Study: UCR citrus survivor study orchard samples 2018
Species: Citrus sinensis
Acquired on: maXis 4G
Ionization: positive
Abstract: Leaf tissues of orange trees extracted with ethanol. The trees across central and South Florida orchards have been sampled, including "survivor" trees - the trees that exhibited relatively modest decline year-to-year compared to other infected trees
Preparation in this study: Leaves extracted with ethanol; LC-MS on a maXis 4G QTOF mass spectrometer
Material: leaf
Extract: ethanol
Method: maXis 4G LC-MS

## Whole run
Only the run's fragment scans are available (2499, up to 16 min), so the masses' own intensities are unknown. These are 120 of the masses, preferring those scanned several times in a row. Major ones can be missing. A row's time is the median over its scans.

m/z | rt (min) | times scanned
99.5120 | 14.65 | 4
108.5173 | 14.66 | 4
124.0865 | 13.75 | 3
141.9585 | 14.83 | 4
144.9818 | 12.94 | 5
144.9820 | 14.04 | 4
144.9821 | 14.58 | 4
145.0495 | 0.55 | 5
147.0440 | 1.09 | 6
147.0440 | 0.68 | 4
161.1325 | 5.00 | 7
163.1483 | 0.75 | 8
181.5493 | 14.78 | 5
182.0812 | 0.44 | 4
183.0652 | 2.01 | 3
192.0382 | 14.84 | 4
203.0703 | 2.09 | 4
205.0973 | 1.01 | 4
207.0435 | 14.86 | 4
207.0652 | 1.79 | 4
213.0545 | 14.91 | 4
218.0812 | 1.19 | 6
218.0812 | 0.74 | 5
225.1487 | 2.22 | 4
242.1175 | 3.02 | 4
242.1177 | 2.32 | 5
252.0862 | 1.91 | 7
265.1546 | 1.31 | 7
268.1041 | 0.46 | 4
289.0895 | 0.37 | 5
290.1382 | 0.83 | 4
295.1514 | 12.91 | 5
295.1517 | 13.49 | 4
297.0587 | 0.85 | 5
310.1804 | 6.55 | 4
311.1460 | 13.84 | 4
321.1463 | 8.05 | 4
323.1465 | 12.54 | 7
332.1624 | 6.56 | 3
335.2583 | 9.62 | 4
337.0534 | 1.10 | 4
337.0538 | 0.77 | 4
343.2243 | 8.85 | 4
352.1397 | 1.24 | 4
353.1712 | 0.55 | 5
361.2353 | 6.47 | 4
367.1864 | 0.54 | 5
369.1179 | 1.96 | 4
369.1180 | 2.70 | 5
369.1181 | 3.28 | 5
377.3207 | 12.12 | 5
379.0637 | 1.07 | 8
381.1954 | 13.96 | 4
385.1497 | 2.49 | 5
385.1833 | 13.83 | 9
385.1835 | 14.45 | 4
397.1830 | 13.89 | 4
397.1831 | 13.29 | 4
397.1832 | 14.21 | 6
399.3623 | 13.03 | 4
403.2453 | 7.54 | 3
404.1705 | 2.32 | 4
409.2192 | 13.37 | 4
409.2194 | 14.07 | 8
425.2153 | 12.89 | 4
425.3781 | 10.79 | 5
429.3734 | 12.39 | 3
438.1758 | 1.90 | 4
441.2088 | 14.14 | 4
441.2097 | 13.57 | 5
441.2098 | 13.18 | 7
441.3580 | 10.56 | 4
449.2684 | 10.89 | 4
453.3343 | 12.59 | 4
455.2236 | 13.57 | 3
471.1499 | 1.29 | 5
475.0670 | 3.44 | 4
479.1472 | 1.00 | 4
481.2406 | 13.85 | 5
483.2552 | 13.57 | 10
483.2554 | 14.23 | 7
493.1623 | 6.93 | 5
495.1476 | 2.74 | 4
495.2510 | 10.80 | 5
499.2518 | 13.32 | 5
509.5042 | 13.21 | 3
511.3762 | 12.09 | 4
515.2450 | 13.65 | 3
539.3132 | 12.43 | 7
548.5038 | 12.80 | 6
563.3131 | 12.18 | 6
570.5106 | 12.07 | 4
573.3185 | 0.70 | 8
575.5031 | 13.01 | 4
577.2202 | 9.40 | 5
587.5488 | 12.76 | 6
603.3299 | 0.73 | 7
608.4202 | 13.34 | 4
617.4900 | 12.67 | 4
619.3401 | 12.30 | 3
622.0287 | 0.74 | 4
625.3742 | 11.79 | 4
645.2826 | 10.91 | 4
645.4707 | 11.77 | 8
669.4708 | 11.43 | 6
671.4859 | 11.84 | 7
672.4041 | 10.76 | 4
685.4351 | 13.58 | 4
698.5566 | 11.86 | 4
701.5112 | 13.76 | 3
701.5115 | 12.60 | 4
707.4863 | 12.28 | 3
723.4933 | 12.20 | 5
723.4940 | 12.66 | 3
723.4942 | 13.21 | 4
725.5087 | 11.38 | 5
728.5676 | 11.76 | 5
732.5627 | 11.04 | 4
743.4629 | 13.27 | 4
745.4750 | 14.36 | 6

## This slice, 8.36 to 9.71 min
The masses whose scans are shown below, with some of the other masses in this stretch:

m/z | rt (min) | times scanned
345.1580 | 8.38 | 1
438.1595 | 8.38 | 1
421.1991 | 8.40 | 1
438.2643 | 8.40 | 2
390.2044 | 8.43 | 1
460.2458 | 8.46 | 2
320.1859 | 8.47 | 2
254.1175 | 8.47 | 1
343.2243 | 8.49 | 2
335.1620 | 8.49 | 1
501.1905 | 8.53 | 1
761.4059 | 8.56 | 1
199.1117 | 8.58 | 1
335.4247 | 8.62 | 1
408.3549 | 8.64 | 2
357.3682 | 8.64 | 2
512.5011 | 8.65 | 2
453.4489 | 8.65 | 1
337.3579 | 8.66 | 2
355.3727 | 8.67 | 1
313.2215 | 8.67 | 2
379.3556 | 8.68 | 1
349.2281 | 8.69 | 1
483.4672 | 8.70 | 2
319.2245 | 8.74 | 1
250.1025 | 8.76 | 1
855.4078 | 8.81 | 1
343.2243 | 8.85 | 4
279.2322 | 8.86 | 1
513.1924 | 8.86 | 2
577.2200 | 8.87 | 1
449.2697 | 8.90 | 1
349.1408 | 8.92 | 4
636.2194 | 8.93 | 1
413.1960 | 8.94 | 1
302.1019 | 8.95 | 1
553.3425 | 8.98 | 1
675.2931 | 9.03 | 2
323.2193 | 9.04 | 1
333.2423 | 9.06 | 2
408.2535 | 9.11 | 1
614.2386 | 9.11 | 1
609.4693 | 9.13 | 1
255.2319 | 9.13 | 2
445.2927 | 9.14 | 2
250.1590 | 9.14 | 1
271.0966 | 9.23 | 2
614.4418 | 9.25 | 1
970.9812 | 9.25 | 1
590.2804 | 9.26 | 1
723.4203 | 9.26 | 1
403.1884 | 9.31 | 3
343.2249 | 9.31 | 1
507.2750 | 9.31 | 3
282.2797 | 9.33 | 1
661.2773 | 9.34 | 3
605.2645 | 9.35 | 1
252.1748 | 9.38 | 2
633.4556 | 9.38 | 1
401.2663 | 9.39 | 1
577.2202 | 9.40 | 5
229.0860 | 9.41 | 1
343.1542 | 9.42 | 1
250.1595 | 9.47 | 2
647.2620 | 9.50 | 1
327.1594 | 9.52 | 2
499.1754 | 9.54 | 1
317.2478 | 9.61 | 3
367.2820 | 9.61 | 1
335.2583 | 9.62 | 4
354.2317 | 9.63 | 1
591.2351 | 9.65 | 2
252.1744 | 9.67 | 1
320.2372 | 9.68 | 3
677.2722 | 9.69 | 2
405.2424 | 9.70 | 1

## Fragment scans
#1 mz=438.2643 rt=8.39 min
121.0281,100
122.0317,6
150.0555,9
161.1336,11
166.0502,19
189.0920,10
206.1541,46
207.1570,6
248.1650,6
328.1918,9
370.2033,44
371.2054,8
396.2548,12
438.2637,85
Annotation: Ion formula probably C27H36NO4+. A better scan would help confirm this. Estimated probability 0.78.
Assigned peaks: 121.0281 = C7H5O2+; 150.0555 = C8H8NO2+; 166.0502 = C8H8NO3+; 206.1541 = C13H20NO+; 248.1650 = C15H22NO2+; 438.2637 = C27H36NO4+ (precursor)

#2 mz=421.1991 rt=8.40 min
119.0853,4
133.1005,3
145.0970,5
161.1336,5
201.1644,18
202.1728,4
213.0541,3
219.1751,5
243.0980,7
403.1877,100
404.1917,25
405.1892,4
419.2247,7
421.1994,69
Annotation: Likely formula C24H30O5 ([M+Na]+, ion C24H30NaO5+). Estimated probability 0.75.
Possible structures for C24H30O5 [M+Na]+ (probability): Beraprost, CC#CCC(C)C(O)C=CC1C(O)CC2Oc3c(CCCC(=O)O)cccc3C21: 34%; none of these: 66%
Assigned peaks: 243.0980 = C13H16NaO3+; 403.1877 = C24H28NaO4+ (loss of H2O); 421.1994 = C24H30NaO5+ (precursor)

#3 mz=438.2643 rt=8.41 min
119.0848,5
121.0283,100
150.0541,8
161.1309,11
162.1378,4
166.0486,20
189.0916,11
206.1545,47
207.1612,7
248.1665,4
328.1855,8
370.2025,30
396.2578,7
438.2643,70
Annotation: Ion formula probably C27H36NO4+. A better scan would help confirm this. Estimated probability 0.78.
Assigned peaks: 119.0848 = C9H11+; 121.0283 = C7H5O2+; 150.0541 = C8H8NO2+; 166.0486 = C8H8NO3+; 189.0916 = C12H13O2+; 206.1545 = C13H20NO+; 438.2643 = C27H36NO4+ (precursor)

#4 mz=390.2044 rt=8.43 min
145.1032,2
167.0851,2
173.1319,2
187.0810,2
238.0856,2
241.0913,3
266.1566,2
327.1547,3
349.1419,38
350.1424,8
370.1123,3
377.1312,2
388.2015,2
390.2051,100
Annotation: Composition C23H29NNaO3+; not identified further. This ion alone may not settle the call.

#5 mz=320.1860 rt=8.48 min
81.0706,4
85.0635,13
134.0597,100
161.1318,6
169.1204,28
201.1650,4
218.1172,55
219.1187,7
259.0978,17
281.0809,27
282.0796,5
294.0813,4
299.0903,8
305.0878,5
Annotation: Likely formula C18H25NO4 ([M+H]+, ion C18H26NO4+). A better scan would help confirm this. Estimated probability 0.77.
Assigned peaks: 81.0706 = C6H9+; 134.0597 = C8H8NO+; 161.1318 = C12H17+; 218.1172 = C13H16NO2+

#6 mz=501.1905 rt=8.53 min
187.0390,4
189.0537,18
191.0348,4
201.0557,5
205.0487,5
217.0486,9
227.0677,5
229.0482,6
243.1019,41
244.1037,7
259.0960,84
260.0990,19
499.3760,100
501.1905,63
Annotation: Ion formula probably C30H29O7+. Estimated probability 0.53.
Assigned peaks: 189.0537 = C11H9O3+; 205.0487 = C11H9O4+; 217.0486 = C12H9O4+; 229.0482 = C13H9O4+; 243.1019 = C15H15O3+; 259.0960 = C15H15O4+; 501.1905 = C30H29O7+ (precursor)

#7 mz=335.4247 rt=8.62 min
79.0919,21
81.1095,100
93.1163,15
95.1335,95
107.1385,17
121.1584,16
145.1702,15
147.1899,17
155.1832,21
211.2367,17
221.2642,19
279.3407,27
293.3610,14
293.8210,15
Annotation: Unassigned.

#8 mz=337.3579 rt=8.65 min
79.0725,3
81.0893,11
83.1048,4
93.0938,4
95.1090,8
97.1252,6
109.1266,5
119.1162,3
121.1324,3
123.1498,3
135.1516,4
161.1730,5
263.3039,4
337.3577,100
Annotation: No annotation.

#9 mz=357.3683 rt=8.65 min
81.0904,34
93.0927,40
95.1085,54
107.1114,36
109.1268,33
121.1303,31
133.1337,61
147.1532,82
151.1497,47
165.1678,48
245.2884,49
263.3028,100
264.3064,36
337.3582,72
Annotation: Low-mass fragments fit 133.1337 C6H17N2O+.

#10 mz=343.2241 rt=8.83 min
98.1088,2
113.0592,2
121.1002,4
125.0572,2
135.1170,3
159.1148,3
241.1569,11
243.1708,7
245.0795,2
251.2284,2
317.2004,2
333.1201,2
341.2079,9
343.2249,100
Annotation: Ion formula probably C20H32NaO3+.

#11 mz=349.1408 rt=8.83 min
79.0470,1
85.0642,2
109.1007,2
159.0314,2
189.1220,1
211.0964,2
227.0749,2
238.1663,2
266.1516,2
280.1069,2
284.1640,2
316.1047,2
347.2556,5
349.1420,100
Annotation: Low-mass fragments fit 109.1007 C8H13+, 85.0642 C5H9O+.

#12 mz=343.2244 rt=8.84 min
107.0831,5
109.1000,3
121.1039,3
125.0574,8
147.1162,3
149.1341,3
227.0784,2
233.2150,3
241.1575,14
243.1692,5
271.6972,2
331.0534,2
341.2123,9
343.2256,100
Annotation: Ion formula probably C20H32NaO3+.

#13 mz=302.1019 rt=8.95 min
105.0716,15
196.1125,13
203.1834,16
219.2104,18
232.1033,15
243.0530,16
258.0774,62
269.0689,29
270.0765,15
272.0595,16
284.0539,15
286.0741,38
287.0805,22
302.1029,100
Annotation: Ion formula probably C16H16NO5+.

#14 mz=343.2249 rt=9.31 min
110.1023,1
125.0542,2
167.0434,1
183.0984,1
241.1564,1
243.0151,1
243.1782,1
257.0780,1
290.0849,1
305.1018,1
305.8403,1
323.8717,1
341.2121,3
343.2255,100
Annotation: Ion formula probably C20H32NaO3+. A better scan would help confirm this.

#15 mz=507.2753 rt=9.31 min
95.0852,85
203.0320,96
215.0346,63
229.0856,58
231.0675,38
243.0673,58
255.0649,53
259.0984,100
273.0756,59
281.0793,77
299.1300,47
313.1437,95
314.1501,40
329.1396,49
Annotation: Low-mass fragments fit 95.0852 C7H11+.

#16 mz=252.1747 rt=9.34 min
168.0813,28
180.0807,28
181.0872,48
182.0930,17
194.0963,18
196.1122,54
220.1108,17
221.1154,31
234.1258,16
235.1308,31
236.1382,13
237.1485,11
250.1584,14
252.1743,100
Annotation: Likely formula C18H21N ([M+H]+, ion C18H22N+).

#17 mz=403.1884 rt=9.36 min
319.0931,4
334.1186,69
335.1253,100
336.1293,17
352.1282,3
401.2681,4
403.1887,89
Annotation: Likely formula C24H28O4 ([M+Na]+, ion C24H28NaO4+). Estimated probability 0.98.
Possible structures for C24H28O4 [M+Na]+ (probability): Ponfolin, C=CC(C)(C)Oc1c2c(c(C(C)(C)C=C)c3oc(=O)ccc13)OC(C)(C)C=C2: 26%; Clausarin, C=CC(C)(C)c1cc2c(O)c3c(c(C(C)(C)C=C)c2oc1=O)OC(C)(C)C=C3: 4%; none of these: 70%
Assigned peaks: 319.0931 = C18H16NaO4+ (loss of C6H12); 335.1253 = C19H20NaO4+ (loss of C5H8); 403.1887 = C24H28NaO4+ (precursor)

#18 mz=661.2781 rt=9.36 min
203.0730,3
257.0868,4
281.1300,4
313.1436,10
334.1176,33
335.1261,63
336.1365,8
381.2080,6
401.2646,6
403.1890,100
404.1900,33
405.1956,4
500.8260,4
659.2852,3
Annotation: Likely formula C39H42O8 ([M+Na]+, ion C39H42NaO8+). Estimated probability 0.80.
Assigned peaks: 313.1436 = C19H21O4+; 334.1176 = C19H19NaO4+•; 335.1261 = C21H19O4+; 403.1890 = C26H27O4+

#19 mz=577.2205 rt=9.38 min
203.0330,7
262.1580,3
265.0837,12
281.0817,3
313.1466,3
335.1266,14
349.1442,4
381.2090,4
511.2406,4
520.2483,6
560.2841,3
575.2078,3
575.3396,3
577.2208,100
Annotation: Composition C34H34NaO7+; not identified further. A better scan would help confirm this.

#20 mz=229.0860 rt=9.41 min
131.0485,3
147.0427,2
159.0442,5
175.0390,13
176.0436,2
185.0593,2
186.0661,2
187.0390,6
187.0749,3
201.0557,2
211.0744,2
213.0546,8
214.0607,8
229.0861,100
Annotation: Likely formula C14H12O3 ([M+H]+, ion C14H13O3+). Estimated probability 0.97. Class: Coumarins and derivatives.
Possible structures for C14H12O3 [M+H]+ (probability): Seselin, CC1(C)C=Cc2c(ccc3ccc(=O)oc23)O1: 10%; Xanthyletin, CC1(C)C=Cc2cc3ccc(=O)oc3cc2O1: 10%; none of these: 80%
Assigned peaks: 131.0485 = C9H7O+ (loss of C5H6O2); 159.0442 = C10H7O2+ (loss of C4H6O); 175.0390 = C10H7O3+ (loss of C4H6); 185.0593 = C12H9O2+ (loss of C2H4O); 187.0390 = C11H7O3+ (loss of C3H6); 187.0749 = C12H11O2+ (loss of C2H2O); 211.0744 = C14H11O2+ (loss of H2O); 213.0546 = C13H9O3+ (loss of CH4); 229.0861 = C14H13O3+ (precursor)

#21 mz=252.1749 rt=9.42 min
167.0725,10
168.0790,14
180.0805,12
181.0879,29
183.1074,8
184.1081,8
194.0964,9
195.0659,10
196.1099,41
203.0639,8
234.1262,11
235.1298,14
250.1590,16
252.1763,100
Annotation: No confident match or formula.

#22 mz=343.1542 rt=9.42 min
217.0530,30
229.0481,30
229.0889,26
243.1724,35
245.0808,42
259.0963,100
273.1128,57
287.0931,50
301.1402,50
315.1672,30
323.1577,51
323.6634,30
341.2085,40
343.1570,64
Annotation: No confident match or formula.

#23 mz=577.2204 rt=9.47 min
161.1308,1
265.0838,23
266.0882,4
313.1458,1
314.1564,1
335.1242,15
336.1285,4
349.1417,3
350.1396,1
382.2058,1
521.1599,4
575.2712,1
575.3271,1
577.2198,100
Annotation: Likely formula C34H34O7 ([M+Na]+, ion C34H34NaO7+). Estimated probability 0.96. Class: Coumarins and derivatives.
Possible structures for C34H34O7 [M+Na]+ (probability): C=CC(C)(C)c1c2c3c(c4ccc(=O)oc14)OC(C)(C=Cc1c(OC)ccc4ccc(=O)oc14)CC3CC(C)(C)O2: 12%; C=CC(C)(C)c1c2c3c(c4ccc(=O)oc14)OC(C)(C=Cc1cc4ccc(=O)oc4cc1OC)CC3CC(C)(C)O2 (in silico): 7%; none of these: 81%
Assigned peaks: 265.0838 = C15H14NaO3+; 335.1242 = C19H20NaO4+; 577.2198 = C34H34NaO7+ (precursor)

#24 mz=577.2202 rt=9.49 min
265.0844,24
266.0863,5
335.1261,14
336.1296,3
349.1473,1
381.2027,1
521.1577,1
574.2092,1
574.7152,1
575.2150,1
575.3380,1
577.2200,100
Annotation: Likely formula C34H34O7 ([M+Na]+, ion C34H34NaO7+).

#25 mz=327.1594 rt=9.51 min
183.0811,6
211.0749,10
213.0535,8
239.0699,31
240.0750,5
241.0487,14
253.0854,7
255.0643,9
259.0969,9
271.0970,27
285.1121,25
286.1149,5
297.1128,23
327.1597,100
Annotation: Likely formula C20H22O4 ([M+H]+, ion C20H23O4+). Estimated probability 0.99.
Possible structures for C20H22O4 [M+H]+ (probability): Dentatin, C=CC(C)(C)c1c2c(c(OC)c3ccc(=O)oc13)C=CC(C)(C)O2: 29%; C=CC(C)(C)c1c(OC)c2c(c3ccc(=O)oc13)OC(C)(C)C=C2: 17%; none of these: 54%
Assigned peaks: 211.0749 = C14H11O2+; 213.0535 = C13H9O3+; 239.0699 = C15H11O3+ (loss of C5H12O); 241.0487 = C14H9O4+ (loss of C6H14); 253.0854 = C16H13O3+ (loss of C4H10O); 255.0643 = C15H11O4+ (loss of C5H12); 259.0969 = C15H15O4+ (loss of C5H8); 271.0970 = C16H15O4+ (loss of C4H8); 285.1121 = C17H17O4+ (loss of C3H6); 327.1597 = C20H23O4+ (precursor)

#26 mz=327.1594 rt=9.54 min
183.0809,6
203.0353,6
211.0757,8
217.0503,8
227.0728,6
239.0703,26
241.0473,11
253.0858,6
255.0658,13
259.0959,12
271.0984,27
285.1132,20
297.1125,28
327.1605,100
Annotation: Losses from the precursor: C3H6 to 285.1132, C5H8 to 259.0959.

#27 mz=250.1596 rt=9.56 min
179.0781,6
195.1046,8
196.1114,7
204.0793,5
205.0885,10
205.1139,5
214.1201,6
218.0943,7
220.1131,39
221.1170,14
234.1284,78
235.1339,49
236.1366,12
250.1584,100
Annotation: Composition C18H20N+; not identified further. A better scan would help confirm this.

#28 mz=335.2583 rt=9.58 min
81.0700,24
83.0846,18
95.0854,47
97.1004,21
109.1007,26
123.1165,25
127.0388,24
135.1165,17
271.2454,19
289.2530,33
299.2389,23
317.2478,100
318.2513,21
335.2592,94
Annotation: Composition C21H35O3+; not identified further. Estimated probability 0.99.
Assigned peaks: 81.0700 = C6H9+; 83.0846 = C6H11+; 95.0854 = C7H11+; 97.1004 = C7H13+; 109.1007 = C8H13+; 123.1165 = C9H15+; 127.0388 = C6H7O3+; 135.1165 = C10H15+; 289.2530 = C20H33O+ (loss of CH2O2); 317.2478 = C21H33O2+ (loss of H2O); 335.2592 = C21H35O3+ (precursor)

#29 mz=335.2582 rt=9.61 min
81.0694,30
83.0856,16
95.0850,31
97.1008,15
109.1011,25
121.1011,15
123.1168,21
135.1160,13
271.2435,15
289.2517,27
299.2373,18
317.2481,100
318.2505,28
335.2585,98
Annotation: Composition C21H35O3+; not identified further. Estimated probability 0.99.
Assigned peaks: 81.0694 = C6H9+; 83.0856 = C6H11+; 95.0850 = C7H11+; 97.1008 = C7H13+; 109.1011 = C8H13+; 121.1011 = C9H13+; 123.1168 = C9H15+; 135.1160 = C10H15+; 289.2517 = C20H33O+ (loss of CH2O2); 299.2373 = C21H31O+ (loss of 2 H2O); 317.2481 = C21H33O2+ (loss of H2O); 335.2585 = C21H35O3+ (precursor)

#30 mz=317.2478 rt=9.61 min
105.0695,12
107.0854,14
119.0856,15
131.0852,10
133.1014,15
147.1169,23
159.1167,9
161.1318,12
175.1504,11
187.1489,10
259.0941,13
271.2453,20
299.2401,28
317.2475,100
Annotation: Composition C21H33O2+; not identified further. Estimated probability 1.00.
Assigned peaks: 105.0695 = C8H9+; 107.0854 = C8H11+; 119.0856 = C9H11+; 131.0852 = C10H11+; 133.1014 = C10H13+; 147.1169 = C11H15+; 159.1167 = C12H15+; 161.1318 = C12H17+; 317.2475 = C21H33O2+ (precursor)

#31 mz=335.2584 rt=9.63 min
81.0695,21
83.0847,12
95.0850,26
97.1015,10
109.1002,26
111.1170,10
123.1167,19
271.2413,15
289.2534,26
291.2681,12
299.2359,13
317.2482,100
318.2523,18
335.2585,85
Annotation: Composition C21H35O3+; not identified further. Estimated probability 0.99.
Assigned peaks: 81.0695 = C6H9+; 83.0847 = C6H11+; 95.0850 = C7H11+; 97.1015 = C7H13+; 109.1002 = C8H13+; 111.1170 = C8H15+; 123.1167 = C9H15+; 271.2413 = C20H31+ (loss of CH2O2 + H2O); 291.2681 = C20H35O+ (loss of CO2); 299.2359 = C21H31O+ (loss of 2 H2O); 335.2585 = C21H35O3+ (precursor)

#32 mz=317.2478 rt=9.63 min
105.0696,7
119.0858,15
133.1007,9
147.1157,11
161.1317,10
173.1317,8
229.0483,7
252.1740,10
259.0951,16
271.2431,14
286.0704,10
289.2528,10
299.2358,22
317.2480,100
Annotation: Composition C21H33O2+; not identified further.

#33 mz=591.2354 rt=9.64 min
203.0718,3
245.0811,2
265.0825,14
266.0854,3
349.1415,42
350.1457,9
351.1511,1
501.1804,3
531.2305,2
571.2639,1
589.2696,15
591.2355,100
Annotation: Ion formula probably C35H36NaO7+. Estimated probability 0.68.
Assigned peaks: 265.0825 = C15H14NaO3+; 349.1415 = C20H22NaO4+; 591.2355 = C35H36NaO7+ (precursor)

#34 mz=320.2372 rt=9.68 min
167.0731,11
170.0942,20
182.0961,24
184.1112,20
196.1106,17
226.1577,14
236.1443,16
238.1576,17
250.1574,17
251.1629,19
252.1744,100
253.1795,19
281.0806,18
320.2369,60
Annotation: Likely formula C23H29N ([M+H]+, ion C23H30N+). Estimated probability 0.82.
Assigned peaks: 167.0731 = C12H9N+•; 182.0961 = C13H12N+; 184.1112 = C13H14N+; 226.1577 = C16H20N+ (loss of C7H10); 252.1744 = C18H22N+ (loss of C5H8); 320.2369 = C23H30N+ (precursor)

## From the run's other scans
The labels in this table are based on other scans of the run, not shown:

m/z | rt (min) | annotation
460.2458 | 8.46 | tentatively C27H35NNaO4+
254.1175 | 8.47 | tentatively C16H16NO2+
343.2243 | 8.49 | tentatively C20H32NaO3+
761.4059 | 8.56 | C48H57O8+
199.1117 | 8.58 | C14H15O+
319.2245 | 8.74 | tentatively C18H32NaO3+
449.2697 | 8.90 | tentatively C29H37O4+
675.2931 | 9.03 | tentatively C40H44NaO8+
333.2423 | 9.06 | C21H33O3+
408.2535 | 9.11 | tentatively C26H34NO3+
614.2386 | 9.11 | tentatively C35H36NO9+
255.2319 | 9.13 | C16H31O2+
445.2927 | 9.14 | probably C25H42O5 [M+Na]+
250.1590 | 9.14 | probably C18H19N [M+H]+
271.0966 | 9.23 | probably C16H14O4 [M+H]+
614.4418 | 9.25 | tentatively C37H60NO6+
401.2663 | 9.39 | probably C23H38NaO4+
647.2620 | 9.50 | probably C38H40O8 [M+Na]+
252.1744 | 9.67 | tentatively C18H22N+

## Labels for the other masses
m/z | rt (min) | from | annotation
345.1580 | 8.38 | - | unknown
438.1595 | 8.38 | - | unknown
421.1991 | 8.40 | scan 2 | probably C24H30O5 [M+Na]+
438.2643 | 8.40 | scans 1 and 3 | tentatively C27H36NO4+
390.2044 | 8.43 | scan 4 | probably C23H29NNaO3+
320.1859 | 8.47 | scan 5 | probably C18H25NO4 [M+H]+
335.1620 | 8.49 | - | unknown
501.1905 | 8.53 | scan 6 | tentatively C30H29O7+
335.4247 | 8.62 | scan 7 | unknown
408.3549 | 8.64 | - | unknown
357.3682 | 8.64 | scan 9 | unknown
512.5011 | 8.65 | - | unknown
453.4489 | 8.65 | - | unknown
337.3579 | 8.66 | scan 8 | unknown
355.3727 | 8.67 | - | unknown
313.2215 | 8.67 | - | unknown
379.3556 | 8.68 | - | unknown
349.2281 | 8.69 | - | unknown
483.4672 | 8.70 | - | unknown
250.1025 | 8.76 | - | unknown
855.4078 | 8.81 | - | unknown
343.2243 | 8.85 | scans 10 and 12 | tentatively C20H32NaO3+
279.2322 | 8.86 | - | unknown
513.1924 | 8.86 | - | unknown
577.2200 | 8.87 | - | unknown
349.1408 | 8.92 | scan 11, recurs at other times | unknown (perhaps background, or a peak's tail)
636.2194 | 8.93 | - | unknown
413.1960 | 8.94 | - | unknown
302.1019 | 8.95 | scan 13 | tentatively C16H16NO5+
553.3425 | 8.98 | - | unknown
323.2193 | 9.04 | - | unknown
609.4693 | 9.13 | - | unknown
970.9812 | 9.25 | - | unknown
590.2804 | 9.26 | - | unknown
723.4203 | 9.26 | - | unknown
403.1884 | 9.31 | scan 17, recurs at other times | probably C24H28O4 [M+Na]+ (perhaps background, or a peak's tail)
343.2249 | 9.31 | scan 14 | tentatively C20H32NaO3+
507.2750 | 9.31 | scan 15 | unknown
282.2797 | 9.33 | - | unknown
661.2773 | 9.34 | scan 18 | probably C39H42O8 [M+Na]+
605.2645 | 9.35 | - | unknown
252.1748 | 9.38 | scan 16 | probably C18H21N [M+H]+
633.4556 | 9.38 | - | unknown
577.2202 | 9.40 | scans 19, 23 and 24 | probably C34H34O7 [M+Na]+
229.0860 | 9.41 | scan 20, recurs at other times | probably C14H12O3 [M+H]+ (perhaps background, or a peak's tail)
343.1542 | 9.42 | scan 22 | unknown
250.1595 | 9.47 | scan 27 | probably C18H20N+
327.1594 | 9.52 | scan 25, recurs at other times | probably C20H22O4 [M+H]+ (perhaps background, or a peak's tail)
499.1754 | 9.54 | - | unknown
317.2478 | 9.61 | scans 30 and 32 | C21H33O2+
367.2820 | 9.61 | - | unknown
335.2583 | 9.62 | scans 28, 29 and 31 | C21H35O3+
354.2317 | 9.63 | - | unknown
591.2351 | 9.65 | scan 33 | tentatively C35H36NaO7+
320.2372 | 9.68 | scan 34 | probably C23H29N [M+H]+
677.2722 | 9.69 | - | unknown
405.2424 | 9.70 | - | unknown